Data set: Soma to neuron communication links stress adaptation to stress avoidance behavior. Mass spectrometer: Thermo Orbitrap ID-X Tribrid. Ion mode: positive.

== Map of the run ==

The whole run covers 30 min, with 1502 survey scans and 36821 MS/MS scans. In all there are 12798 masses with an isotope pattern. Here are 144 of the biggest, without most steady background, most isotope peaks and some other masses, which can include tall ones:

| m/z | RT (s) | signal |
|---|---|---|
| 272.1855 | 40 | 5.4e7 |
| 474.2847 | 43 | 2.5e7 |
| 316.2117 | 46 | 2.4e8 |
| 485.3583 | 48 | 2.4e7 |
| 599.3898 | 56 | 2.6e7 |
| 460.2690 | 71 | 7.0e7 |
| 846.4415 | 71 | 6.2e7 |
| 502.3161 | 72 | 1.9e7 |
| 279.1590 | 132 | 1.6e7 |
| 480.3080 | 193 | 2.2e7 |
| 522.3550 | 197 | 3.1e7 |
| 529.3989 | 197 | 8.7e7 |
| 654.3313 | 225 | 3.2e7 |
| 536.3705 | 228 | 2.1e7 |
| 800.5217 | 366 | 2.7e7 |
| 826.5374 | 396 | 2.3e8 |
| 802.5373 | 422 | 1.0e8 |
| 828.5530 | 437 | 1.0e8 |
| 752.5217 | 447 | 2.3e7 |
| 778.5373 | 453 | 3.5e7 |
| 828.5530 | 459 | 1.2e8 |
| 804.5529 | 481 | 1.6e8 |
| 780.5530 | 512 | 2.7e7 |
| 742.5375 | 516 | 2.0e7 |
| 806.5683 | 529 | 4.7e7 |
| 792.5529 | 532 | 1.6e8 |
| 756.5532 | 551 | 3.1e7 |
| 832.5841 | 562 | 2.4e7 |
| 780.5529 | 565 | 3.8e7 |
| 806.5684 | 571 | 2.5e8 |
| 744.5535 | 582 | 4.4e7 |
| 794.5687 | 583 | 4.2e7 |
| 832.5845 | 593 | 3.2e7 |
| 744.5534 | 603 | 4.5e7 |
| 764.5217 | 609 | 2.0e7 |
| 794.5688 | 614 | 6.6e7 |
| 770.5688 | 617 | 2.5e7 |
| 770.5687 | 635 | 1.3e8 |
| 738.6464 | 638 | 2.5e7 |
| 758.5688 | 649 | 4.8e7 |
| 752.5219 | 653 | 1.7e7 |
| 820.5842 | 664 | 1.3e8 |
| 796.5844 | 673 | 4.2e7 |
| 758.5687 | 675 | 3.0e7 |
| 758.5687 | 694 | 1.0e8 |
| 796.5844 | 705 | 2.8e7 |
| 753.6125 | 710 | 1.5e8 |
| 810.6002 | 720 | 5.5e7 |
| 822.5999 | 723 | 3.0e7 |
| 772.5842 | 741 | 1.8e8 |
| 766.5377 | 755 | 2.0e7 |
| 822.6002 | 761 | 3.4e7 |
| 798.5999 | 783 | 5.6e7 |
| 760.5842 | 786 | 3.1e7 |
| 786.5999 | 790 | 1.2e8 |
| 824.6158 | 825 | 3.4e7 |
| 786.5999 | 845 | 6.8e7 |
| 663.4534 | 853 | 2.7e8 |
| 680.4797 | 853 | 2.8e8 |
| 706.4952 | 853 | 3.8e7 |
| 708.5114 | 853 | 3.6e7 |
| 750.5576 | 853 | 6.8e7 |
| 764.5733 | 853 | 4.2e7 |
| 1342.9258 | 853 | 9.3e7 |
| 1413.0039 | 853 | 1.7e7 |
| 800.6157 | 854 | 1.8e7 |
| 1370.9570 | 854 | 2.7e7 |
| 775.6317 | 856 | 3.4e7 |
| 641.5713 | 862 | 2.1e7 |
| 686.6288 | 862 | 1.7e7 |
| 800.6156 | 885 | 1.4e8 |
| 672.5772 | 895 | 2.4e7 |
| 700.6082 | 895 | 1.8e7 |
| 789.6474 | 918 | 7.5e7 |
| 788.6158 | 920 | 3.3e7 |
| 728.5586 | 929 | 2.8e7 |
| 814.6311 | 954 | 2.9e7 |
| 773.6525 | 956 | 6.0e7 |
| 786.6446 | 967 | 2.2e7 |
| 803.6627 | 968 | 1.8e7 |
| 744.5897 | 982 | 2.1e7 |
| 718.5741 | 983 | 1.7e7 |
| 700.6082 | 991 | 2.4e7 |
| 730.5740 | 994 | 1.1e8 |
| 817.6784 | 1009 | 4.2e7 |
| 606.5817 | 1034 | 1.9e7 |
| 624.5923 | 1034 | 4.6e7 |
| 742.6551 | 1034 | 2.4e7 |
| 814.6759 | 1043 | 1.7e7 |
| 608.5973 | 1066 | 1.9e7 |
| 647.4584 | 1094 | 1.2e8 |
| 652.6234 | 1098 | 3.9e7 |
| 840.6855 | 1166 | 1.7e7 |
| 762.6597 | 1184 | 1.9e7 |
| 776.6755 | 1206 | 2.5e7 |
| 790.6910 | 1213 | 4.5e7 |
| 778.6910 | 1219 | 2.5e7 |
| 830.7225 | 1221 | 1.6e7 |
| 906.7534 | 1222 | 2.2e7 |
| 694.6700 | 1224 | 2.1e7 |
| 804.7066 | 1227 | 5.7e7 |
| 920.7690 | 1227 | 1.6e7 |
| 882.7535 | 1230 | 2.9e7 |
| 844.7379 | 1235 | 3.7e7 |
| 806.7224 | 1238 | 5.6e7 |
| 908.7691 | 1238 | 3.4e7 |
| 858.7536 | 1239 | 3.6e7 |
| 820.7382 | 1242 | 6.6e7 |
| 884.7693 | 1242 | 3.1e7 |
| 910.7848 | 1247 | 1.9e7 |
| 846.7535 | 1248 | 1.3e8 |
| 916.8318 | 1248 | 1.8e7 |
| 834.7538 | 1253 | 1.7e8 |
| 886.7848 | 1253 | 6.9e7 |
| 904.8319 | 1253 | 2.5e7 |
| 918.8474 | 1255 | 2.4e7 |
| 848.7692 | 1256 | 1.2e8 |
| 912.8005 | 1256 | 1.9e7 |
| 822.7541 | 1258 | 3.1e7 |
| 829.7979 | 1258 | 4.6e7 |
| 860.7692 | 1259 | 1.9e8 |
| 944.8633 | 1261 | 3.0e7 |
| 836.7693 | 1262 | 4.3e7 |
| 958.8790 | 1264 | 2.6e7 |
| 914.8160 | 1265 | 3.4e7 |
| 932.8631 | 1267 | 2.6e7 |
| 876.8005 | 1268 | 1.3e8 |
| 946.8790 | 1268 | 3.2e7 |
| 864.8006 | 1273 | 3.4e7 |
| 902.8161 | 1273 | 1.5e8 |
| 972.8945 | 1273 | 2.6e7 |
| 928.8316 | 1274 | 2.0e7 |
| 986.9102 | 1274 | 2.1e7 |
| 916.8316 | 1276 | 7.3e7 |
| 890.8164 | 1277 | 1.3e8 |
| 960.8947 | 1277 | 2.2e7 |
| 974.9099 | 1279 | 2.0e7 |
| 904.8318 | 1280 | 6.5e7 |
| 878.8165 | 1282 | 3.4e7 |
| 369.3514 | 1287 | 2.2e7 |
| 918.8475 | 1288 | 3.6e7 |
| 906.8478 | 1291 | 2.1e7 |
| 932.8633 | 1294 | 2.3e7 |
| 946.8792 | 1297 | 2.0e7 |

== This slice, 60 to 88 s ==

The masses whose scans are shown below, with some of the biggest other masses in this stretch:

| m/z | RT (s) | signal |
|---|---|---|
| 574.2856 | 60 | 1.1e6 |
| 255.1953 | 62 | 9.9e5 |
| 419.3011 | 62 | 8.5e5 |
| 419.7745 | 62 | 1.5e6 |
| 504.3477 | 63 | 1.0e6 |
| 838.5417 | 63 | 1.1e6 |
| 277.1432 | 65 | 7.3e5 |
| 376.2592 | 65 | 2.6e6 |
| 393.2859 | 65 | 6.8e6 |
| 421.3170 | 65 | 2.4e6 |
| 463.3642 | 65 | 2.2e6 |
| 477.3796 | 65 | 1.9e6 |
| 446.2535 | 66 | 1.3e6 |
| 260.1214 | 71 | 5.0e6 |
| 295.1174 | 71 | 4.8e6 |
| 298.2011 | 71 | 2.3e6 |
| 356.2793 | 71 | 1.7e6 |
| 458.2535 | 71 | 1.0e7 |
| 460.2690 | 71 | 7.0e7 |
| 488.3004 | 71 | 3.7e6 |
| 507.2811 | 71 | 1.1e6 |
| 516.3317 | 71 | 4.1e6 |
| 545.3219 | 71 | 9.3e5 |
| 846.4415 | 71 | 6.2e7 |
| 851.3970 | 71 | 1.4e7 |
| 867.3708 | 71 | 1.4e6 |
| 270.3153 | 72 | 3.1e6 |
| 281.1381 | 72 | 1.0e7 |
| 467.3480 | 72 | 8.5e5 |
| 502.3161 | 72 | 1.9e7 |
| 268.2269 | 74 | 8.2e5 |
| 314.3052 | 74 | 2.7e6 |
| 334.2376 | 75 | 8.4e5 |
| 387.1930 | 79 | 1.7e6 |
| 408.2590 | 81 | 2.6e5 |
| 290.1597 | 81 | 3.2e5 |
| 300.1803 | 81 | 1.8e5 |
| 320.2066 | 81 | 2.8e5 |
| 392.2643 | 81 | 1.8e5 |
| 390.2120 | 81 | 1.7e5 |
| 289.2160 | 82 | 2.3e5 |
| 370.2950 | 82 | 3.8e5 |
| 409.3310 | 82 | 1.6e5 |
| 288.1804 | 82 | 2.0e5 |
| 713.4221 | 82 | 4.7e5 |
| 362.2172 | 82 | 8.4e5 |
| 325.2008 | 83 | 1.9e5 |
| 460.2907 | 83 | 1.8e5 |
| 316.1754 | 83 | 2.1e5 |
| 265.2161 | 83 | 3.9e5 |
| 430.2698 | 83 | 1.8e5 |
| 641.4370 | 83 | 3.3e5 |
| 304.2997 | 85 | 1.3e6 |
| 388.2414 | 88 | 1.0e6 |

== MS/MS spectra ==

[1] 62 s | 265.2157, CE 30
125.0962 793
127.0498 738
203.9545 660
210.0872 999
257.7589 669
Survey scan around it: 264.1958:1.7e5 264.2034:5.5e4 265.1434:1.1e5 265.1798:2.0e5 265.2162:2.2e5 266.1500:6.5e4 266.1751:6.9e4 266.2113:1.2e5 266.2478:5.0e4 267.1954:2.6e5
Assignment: Tentative composition C17H29O2+. This scan alone may not settle the call. Some main peaks are unassigned, so the spectrum may be mixed. The spectrum may be mixed.

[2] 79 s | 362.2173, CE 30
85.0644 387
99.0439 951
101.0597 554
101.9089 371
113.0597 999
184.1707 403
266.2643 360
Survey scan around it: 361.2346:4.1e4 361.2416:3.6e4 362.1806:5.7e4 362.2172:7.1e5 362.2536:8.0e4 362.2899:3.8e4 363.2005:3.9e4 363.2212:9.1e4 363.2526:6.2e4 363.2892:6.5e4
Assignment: The ion is C17H32NO7+. This scan alone may not settle the call. Estimated probability 0.91.
Chance of each structure for C17H28O7 [M+NH4]+: [6-oxo-6-(2-prop-2-enoyloxyethoxy)hexyl] 6-hydroxyhexanoate, C=CC(=O)OCCOC(=O)CCCCCOC(=O)CCCCCO: 22% | something else: 78%
Fragment ions: 113.0597: C6H9O2+ | 101.0597: C5H9O2+ | 99.0439: C5H7O2+ | 85.0644: C5H9O+

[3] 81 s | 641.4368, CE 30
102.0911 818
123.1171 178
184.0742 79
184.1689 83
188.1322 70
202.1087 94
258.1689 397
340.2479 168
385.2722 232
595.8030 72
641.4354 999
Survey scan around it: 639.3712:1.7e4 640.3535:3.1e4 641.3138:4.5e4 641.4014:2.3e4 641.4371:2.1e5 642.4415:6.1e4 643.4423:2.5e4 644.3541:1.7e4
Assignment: Fragments with one fitting formula: 123.1171 C9H15+, 102.0911 C5H12NO+.

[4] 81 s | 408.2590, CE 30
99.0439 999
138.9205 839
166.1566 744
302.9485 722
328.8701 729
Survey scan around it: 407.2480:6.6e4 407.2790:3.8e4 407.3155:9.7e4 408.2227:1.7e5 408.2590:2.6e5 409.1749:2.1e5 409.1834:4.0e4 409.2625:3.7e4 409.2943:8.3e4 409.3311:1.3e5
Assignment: Tentative composition C19H38NO8+. This scan alone may not settle the call. Some main peaks are unassigned, so the spectrum may be mixed. The spectrum may be mixed.

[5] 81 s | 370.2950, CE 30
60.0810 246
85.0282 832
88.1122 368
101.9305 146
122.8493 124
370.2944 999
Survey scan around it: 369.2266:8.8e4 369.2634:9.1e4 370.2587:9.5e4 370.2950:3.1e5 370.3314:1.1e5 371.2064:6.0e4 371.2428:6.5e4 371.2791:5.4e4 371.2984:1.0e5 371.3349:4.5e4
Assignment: Ion C21H40NO4+, likely [M]+ of C21H40NO4; structure open. Estimated probability 0.71. Class: Fatty Acyls. The spectrum may be mixed.
Fragment ions: 370.2944: precursor | 88.1122: C5H14N+ | 85.0282: C4H5O2+ | 60.0810: C3H10N+

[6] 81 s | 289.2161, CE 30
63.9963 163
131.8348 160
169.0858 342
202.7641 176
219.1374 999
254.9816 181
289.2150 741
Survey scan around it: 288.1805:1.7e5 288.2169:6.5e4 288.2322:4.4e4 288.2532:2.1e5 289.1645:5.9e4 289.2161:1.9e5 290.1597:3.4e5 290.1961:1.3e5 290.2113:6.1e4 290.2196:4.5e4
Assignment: Tentative composition C19H29O2+. This scan alone may not settle the call.

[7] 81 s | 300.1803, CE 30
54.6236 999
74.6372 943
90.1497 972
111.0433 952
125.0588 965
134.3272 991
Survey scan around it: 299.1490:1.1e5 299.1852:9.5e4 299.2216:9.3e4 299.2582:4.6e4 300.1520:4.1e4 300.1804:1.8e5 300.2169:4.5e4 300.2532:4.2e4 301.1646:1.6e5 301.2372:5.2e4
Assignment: Tentative composition C15H26NO5+. This ion alone may not settle the call. Some main peaks are unassigned, so the spectrum may be mixed.

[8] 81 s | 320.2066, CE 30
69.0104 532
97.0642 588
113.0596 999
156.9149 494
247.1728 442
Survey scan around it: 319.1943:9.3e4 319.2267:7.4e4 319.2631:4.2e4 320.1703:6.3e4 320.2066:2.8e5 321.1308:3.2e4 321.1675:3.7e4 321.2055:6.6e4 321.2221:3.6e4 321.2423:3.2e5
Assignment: The ion is C15H30NO6+. This scan alone may not settle the call. Estimated probability 0.91.
Chance of each structure for C15H26O6 [M+NH4]+: Trimethylolpropane triglycidyl ether, CCC(COCC1CO1)(COCC1CO1)COCC1CO1: 23% | something else: 77%
Fragment ions: 113.0596: C6H9O2+ | 97.0642: C6H9O+

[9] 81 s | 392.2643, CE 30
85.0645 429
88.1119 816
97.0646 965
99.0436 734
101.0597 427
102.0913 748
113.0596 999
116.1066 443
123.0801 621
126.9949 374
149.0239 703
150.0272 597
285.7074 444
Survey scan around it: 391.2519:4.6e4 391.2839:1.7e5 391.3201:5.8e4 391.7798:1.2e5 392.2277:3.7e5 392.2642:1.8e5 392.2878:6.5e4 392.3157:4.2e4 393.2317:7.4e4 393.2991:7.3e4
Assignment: Tentative composition C19H38NO7+. Estimated probability 0.51. The spectrum may be mixed.
Fragment ions: 149.0239: C8H5O3+ | 123.0801: C8H11O+ | 116.1066: C6H14NO+ | 113.0596: C6H9O2+ | 102.0913: C5H12NO+ | 101.0597: C5H9O2+ | 99.0436: C5H7O2+ | 97.0646: C6H9O+ | 88.1119: C5H14N+ | 85.0645: C5H9O+

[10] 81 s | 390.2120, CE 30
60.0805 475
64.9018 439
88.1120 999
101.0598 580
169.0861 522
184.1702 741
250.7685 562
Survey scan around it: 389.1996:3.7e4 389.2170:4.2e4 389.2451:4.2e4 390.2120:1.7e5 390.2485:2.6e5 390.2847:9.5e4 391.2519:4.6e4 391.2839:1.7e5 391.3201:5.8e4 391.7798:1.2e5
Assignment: Tentative composition C18H32NO8+. This scan alone may not settle the call. Estimated probability 0.80. The spectrum may be mixed.
Fragment ions: 184.1702: C11H22NO+ | 169.0861: C9H13O3+ | 101.0598: C5H9O2+

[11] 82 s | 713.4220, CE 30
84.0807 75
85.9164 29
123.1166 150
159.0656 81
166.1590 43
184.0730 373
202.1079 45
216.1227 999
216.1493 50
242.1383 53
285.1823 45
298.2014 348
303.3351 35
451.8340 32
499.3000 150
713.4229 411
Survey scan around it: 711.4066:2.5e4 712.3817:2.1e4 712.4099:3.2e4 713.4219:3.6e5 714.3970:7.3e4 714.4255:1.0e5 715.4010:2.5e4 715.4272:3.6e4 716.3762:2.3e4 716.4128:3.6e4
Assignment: Fragments with one fitting formula: 123.1166 C9H15+, 84.0807 C5H10N+.

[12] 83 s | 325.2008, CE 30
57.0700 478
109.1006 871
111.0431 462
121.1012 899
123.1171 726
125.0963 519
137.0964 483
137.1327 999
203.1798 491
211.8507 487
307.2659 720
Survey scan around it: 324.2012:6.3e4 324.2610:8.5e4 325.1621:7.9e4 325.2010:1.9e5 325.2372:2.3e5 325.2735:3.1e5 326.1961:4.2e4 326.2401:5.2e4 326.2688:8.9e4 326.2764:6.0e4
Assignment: Ion C18H29O5+, likely [M+H]+ of C18H28O5; structure open. Estimated probability 0.79. The spectrum may be mixed.
Chance of each structure for C18H28O5 [M+H]+: Hymeglusin, CC(=CC(=O)O)C=C(C)CC(C)CCCCC1OC(=O)C1CO: 29% | CC(C)=CCCC(C)=CCCC(C)=CCOC(C(=O)O)C(=O)O: 7% | CC1CCC(O)(C(C)C)C2C=C(COC(=O)CC(=O)O)CCC12: 5% | something else: 59%
Fragment ions: 203.1798: C15H23+ | 137.1327: C10H17+ | 137.0964: C9H13O+ | 125.0963: C8H13O+ | 123.1171: C9H15+ | 121.1012: C9H13+ | 111.0431: C6H7O2+ | 109.1006: C8H13+ | 57.0700: C4H9+

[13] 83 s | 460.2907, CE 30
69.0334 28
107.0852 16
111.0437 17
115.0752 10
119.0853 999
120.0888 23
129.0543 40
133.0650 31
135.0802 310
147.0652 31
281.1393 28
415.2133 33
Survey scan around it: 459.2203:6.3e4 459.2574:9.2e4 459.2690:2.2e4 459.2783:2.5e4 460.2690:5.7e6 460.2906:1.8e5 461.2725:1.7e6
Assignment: Ranked ion formulas (unconfirmed): C23H42NO8+, score 0.87. Top candidate: [M+NH4]+ of C23H38O8. Under C23H42NO8+: assigned ions: 135.0802 C9H11O+, 129.0543 C6H9O3+, 119.0853 C9H11+. The spectrum may be mixed.

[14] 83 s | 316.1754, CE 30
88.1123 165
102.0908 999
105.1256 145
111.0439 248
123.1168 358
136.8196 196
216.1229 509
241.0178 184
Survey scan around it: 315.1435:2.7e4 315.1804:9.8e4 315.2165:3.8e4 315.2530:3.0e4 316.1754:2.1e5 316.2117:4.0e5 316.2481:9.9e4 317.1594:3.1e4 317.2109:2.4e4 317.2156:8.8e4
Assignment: Tentative composition C15H26NO6+. Estimated probability 0.81. The spectrum may be mixed.
Fragment ions: 216.1229: C10H18NO4+ | 123.1168: C9H15+ | 111.0439: C6H7O2+ | 102.0908: C5H12NO+ | 88.1123: C5H14N+

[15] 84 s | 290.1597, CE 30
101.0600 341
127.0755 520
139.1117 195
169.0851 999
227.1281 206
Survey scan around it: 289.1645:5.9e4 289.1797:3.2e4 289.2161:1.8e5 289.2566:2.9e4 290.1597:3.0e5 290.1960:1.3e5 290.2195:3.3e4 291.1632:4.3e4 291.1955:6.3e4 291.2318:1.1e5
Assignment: Ion C13H24NO6+, likely [M+NH4]+ of C13H20O6; structure open. Estimated probability 0.91.
Fragment ions: 227.1281: C12H19O4+ loss of CH5NO2 | 169.0851: C9H13O3+ | 139.1117: C9H15O+ | 127.0755: C7H11O2+ | 101.0600: C5H9O2+

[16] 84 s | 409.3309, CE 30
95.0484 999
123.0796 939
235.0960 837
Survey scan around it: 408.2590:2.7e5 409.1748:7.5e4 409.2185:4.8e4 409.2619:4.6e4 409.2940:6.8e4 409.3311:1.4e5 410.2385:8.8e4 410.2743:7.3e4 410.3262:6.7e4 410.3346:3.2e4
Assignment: Tentative composition C25H45O4+. Estimated probability 0.72. The spectrum may be mixed.
Fragment ions: 123.0796: C8H11O+ | 95.0484: C6H7O+

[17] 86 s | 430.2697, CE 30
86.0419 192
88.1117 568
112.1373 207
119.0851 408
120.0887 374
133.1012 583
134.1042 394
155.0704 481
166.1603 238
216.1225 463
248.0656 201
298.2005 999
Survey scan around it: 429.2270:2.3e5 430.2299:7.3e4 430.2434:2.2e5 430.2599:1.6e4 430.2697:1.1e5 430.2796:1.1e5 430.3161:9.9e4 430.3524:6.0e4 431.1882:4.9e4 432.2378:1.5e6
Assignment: Ranked ion formulas (unconfirmed): C24H36N3O4+, score 0.79. Top candidate: [M+H]+ of C24H35N3O4. Under C24H36N3O4+: assigned ions: 298.2005 C16H28NO4+, 248.0656 C11H10N3O4+, 216.1225 C10H18NO4+, 155.0704 C8H11O3+, 133.1012 C10H13+, 119.0851 C9H11+, 88.1117 C5H14N+. The spectrum may be mixed.

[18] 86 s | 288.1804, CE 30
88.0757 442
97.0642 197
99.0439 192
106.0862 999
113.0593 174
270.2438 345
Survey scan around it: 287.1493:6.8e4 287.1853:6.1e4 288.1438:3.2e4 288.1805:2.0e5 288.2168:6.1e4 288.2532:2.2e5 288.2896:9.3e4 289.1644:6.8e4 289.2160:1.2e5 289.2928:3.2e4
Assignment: The ion is C14H26NO5+. This scan alone may not settle the call. Estimated probability 0.96. The spectrum may be mixed.
Fragment ions: 113.0593: C6H9O2+ | 106.0862: C4H12NO2+ | 99.0439: C5H7O2+ | 97.0642: C6H9O+ | 88.0757: C4H10NO+

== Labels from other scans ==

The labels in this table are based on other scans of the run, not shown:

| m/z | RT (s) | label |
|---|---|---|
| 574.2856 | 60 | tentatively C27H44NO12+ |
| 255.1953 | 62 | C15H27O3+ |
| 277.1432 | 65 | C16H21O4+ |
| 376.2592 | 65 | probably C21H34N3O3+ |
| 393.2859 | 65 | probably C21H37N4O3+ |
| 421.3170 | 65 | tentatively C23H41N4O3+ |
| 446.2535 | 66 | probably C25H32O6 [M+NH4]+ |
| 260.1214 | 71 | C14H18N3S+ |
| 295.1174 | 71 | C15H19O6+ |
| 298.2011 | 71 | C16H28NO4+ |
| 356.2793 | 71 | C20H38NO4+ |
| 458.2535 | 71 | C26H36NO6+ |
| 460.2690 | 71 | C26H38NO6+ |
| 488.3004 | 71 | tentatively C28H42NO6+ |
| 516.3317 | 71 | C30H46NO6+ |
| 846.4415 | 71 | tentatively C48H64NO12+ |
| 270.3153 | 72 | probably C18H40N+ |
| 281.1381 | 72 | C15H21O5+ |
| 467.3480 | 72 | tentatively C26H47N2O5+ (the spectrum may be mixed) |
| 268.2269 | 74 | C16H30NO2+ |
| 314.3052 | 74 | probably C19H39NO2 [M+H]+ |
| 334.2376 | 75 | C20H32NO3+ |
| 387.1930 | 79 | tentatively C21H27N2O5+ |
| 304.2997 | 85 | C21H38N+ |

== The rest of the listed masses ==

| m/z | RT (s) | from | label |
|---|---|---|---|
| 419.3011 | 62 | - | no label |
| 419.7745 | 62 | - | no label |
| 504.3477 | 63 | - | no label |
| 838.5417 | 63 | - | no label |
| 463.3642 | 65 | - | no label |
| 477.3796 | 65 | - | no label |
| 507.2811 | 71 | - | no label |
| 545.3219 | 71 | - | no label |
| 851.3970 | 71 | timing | probably [M+Na]+ of the molecule that gives 846.4415 (tentatively C48H60O12) |
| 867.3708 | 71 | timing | probably [M+K]+ of the molecule that gives 846.4415 (tentatively C48H60O12) |
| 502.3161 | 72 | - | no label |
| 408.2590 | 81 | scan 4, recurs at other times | tentatively C19H38NO8+ (the spectrum may be mixed) (perhaps background, or a peak's tail) |
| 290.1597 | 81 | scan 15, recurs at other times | probably C13H20O6 [M+NH4]+ (perhaps background, or a peak's tail) |
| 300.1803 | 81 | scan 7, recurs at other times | tentatively C15H26NO5+ (the spectrum may be mixed) (perhaps background, or a peak's tail) |
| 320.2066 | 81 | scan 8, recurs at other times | probably C15H30NO6+ (perhaps background, or a peak's tail) |
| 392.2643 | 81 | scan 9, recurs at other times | tentatively C19H38NO7+ (the spectrum may be mixed) (perhaps background, or a peak's tail) |
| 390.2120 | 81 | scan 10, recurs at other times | tentatively C18H32NO8+ (the spectrum may be mixed) (perhaps background, or a peak's tail) |
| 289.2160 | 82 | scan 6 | tentatively C19H29O2+ |
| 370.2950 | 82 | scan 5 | probably C21H40NO4 [M]+ (the spectrum may be mixed) |
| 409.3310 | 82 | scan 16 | tentatively C25H45O4+ (the spectrum may be mixed) |
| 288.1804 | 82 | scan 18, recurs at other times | probably C14H26NO5+ (the spectrum may be mixed) (perhaps background, or a peak's tail) |
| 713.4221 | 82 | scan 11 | no label |
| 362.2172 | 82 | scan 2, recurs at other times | probably C17H32NO7+ (perhaps background, or a peak's tail) |
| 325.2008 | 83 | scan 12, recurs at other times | probably C18H28O5 [M+H]+ (the spectrum may be mixed) (perhaps background, or a peak's tail) |
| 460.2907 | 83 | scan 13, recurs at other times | no label (perhaps background, or a peak's tail) |
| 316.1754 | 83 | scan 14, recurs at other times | tentatively C15H26NO6+ (the spectrum may be mixed) (perhaps background, or a peak's tail) |
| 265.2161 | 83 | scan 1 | tentatively C17H29O2+ (the spectrum may be mixed) |
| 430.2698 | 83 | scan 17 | no label |
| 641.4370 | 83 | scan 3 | no label |
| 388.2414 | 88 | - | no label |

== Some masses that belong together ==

- At 71 s, 3 masses probably come from one molecule, C48H60O12: 846.4415 [M+NH4]+, 851.3970 [M+Na]+ and 867.3708 [M+K]+.